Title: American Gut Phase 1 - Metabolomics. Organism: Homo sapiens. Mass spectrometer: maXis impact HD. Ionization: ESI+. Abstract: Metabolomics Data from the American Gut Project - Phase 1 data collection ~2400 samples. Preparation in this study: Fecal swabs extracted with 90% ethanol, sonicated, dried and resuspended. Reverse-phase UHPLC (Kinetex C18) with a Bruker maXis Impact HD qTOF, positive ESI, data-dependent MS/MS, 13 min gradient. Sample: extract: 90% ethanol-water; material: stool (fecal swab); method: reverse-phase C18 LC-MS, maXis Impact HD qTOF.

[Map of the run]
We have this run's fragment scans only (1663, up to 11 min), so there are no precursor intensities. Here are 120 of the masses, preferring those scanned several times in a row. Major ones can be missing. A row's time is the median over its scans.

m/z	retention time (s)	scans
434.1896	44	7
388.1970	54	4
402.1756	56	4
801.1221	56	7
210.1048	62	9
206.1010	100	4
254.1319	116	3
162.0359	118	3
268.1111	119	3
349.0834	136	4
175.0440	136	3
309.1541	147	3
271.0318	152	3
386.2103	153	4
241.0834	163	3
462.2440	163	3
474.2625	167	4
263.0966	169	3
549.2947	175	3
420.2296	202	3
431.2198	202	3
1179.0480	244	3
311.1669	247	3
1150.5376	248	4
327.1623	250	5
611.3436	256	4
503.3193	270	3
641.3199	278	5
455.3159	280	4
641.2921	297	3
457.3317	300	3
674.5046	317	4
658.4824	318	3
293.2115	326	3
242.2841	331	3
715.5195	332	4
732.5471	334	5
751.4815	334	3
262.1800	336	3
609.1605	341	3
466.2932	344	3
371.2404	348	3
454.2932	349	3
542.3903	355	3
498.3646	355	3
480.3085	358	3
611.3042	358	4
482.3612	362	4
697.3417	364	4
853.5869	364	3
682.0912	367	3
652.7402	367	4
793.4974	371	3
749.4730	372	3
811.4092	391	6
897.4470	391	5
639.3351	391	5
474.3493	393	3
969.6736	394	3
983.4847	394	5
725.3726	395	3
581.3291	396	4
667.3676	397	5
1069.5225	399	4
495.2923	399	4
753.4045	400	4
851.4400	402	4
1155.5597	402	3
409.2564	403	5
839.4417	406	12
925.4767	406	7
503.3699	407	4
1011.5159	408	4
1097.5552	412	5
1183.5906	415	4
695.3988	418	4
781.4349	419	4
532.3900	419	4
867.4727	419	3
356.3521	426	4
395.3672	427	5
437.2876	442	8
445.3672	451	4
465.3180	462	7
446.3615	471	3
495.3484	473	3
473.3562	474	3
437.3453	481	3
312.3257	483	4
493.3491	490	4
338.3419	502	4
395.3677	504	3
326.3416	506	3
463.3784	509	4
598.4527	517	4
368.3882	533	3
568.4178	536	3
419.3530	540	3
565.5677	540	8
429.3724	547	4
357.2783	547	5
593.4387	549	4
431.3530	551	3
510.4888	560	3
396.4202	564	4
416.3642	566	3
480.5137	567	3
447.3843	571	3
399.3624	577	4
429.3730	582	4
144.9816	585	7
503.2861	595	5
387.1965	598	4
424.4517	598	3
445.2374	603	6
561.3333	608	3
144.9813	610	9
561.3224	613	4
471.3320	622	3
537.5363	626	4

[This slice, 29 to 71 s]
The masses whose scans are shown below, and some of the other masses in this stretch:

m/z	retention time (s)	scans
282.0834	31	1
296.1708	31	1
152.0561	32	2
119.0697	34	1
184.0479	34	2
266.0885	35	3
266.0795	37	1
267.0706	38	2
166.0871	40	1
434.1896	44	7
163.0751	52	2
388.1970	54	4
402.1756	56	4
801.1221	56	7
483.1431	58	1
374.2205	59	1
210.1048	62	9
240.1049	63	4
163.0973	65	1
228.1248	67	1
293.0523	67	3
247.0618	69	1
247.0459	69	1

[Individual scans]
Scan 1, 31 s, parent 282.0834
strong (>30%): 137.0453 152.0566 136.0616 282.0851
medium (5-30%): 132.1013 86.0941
Ion C10H12N5O5+, likely [M+H]+ of C10H11N5O5; structure open.
Peak assignments: 136.0616 C5H6N5+ (loss of C5H6O5); 137.0453 C5H5N4O+ (loss of C5H7NO4); 152.0566 C5H6N5O+ (loss of C5H6O4); 282.0851 precursor

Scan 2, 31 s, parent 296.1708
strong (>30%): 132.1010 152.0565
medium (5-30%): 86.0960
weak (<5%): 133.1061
Tentative composition C12H26NO7+. This scan alone may not settle the call.
Peak assignments: 86.0960 C5H12N+; 132.1010 C6H14NO2+ (loss of C6H12O5)

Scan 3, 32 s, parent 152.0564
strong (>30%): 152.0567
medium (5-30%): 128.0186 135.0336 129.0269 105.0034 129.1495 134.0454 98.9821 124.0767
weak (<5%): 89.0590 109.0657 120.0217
Tentative composition C5H6N5O+.

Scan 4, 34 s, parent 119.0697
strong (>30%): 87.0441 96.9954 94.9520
Ion C5H11O3+, likely [M+H]+ of C5H10O3; structure open.
Candidates for C5H10O3 [M+H]+, with the chance of each: COC(=O)CC(C)O 0.38; 2-Methoxyethyl acetate, COCCOC(C)=O 0.07; not listed 0.55
Peak assignments: 87.0441 C4H7O2+ (loss of CH4O)

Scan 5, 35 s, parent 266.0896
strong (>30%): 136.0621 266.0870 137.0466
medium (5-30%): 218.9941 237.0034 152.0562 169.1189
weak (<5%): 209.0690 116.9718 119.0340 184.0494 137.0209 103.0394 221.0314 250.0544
Ion C10H12N5O4+, likely [M+H]+ of C10H11N5O4; structure open. This scan alone may not settle the call.
Candidates for C10H11N5O4 [M+H]+, with the chance of each: 5'-dehydroadenosine, Nc1ncnc2c1ncn2C1OC(C=O)C(O)C1O 0.17; Adenosine dialdehyde, Nc1ncnc2c1ncn2C(C=O)OC(C=O)CO 0.10; 5-(6-aminopurin-9-yl)-3-hydroxyoxolane-2-carboxylic acid, Nc1ncnc2c1ncn2C1CC(O)C(C(=O)O)O1 0.03; not listed 0.70
Peak assignments: 136.0621 C5H6N5+ (loss of C5H6O4); 137.0466 C7H7NO2+•; 152.0562 C5H6N5O+ (loss of C5H6O3); 266.0870 precursor

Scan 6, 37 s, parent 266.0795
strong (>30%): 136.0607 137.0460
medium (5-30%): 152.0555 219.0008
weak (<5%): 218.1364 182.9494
No confident match or formula.

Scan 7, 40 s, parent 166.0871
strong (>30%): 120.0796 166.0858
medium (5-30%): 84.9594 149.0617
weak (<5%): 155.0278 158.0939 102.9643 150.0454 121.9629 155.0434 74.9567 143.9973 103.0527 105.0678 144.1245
Tentatively Phenylalanine, NC(Cc1ccccc1)C(=O)O (C9H11NO2, [M+H]+). This scan alone may not settle the call.
Candidates for C9H11NO2 [M+H]+, with the chance of each: Phenylalanine, NC(Cc1ccccc1)C(=O)O 0.56; not listed 0.44
Peak assignments: 120.0796 C8H10N+ (loss of CH2O2); 166.0858 precursor

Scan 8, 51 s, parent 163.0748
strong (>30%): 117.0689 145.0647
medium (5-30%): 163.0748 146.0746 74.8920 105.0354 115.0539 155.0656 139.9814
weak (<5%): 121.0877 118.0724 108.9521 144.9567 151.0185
Ion C10H11O2+, likely [M+H]+ of C10H10O2; structure open. This scan alone may not settle the call.
Peak assignments: 115.0539 C9H7+ (loss of CH4O2); 117.0689 C9H9+ (loss of CH2O2); 145.0647 C10H9O+ (loss of H2O); 163.0748 precursor

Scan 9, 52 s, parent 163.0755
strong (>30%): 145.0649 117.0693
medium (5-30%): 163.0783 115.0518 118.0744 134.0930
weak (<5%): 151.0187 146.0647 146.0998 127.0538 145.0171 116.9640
Ion C10H11O2+, likely [M+H]+ of C10H10O2; structure open.
Peak assignments: 117.0693 C9H9+ (loss of CH2O2); 145.0649 C10H9O+ (loss of H2O)

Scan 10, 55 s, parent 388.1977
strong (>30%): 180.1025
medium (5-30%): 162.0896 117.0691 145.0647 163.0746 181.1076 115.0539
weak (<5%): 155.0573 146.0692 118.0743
Low-mass fragments fit 117.0691 C9H9+, 115.0539 C9H7+.

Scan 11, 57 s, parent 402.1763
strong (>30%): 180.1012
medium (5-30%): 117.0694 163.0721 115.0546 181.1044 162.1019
Low-mass fragments fit 162.1019 C9H12N3+, 117.0694 C9H9+, 115.0546 C9H7+.

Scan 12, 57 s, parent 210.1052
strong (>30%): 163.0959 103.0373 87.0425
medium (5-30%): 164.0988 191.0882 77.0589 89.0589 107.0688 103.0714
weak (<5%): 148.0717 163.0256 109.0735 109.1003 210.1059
No annotation.

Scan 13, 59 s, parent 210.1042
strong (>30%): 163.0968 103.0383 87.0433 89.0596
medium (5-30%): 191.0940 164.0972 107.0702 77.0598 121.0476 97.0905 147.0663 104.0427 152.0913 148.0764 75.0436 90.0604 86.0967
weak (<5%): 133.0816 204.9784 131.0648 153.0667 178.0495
Unassigned.

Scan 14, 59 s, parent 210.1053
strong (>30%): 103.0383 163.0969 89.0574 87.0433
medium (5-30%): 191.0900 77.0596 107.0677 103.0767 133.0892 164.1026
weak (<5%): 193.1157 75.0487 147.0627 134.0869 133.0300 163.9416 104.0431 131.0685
Unassigned.

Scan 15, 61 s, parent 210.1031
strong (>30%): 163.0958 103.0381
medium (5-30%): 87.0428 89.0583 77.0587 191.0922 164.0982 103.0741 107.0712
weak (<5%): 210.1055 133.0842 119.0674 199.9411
Unknown.

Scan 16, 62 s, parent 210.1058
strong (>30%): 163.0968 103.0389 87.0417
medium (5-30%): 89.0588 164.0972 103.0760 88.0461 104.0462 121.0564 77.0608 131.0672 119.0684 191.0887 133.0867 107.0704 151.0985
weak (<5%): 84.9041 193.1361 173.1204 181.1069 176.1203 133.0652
No annotation.

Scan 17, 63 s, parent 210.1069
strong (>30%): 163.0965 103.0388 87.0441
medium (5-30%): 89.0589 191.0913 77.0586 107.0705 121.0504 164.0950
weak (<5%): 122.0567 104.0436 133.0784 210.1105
Low-mass fragments fit 107.0705 C4H11O3+, 103.0388 C4H7O3+, 77.0586 C3H9O2+.

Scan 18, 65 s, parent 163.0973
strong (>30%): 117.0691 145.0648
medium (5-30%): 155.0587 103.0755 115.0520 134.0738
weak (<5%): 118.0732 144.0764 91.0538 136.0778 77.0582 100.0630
Low-mass fragments fit 117.0691 C9H9+, 103.0755 C5H11O2+.

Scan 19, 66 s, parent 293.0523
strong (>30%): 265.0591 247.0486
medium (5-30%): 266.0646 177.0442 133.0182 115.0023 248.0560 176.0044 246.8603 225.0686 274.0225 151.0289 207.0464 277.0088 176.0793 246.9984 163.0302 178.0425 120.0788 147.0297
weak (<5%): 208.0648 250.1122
Likely metal adduct ion.

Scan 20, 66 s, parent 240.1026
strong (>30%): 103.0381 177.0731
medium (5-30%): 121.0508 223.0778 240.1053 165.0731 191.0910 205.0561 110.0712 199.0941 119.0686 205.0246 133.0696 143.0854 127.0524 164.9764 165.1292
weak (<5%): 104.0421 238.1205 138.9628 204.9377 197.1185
Low-mass fragments fit 143.0854 C11H11+. Ranked ion formulas (unconfirmed): C7H18N3O4S+, score 0.13.

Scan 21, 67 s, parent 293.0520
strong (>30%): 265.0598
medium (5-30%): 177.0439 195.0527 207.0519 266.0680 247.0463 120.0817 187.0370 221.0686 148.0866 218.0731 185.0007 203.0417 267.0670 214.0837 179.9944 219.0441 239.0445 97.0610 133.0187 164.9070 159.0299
Precursor loses CH2O2 to 247.0463, C3H2O3 to 207.0519.

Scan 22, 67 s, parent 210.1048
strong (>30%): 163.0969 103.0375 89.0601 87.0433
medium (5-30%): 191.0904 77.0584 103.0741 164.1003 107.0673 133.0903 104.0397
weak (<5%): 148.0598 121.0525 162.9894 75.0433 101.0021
Not annotated.

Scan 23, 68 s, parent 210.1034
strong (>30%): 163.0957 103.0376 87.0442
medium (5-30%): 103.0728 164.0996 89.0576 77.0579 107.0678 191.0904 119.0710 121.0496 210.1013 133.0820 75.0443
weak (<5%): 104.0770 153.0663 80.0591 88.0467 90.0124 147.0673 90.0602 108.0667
Not annotated.

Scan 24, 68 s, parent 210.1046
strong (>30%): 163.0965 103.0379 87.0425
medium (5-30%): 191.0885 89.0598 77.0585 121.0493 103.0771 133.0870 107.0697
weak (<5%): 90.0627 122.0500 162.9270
No confident match or formula.

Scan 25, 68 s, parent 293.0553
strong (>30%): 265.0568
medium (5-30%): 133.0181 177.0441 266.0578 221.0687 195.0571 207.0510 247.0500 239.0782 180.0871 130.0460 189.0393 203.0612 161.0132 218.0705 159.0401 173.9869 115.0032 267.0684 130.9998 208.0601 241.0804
Tentative composition C16H9N2O4+.

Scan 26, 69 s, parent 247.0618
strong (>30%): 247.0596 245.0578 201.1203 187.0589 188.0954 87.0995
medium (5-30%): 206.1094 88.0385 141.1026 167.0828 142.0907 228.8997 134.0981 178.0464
Unassigned.

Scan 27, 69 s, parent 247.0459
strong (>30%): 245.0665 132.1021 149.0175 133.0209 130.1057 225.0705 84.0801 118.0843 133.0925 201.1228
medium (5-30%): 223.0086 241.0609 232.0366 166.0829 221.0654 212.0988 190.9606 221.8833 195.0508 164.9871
Low-mass fragments fit 84.0801 C5H10N+.

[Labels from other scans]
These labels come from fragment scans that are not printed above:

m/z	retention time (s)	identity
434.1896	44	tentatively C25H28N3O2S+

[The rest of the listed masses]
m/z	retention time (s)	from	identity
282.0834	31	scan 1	probably C10H11N5O5 [M+H]+
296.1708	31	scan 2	tentatively C12H26NO7+
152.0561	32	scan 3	tentatively C5H6N5O+
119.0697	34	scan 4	probably C5H10O3 [M+H]+
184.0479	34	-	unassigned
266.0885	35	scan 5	probably C10H11N5O4 [M+H]+
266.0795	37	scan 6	unassigned
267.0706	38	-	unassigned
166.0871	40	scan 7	tentatively Phenylalanine, C9H11NO2 [M+H]+
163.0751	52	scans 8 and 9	probably C10H10O2 [M+H]+
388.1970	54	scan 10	unassigned
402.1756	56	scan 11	unassigned
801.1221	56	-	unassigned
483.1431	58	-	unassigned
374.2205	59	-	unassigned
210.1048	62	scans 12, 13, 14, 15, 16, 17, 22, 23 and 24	unassigned
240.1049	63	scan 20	unassigned
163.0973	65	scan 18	unassigned
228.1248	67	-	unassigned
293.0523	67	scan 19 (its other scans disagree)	probably a metal adduct ion
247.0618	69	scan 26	unassigned
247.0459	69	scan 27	unassigned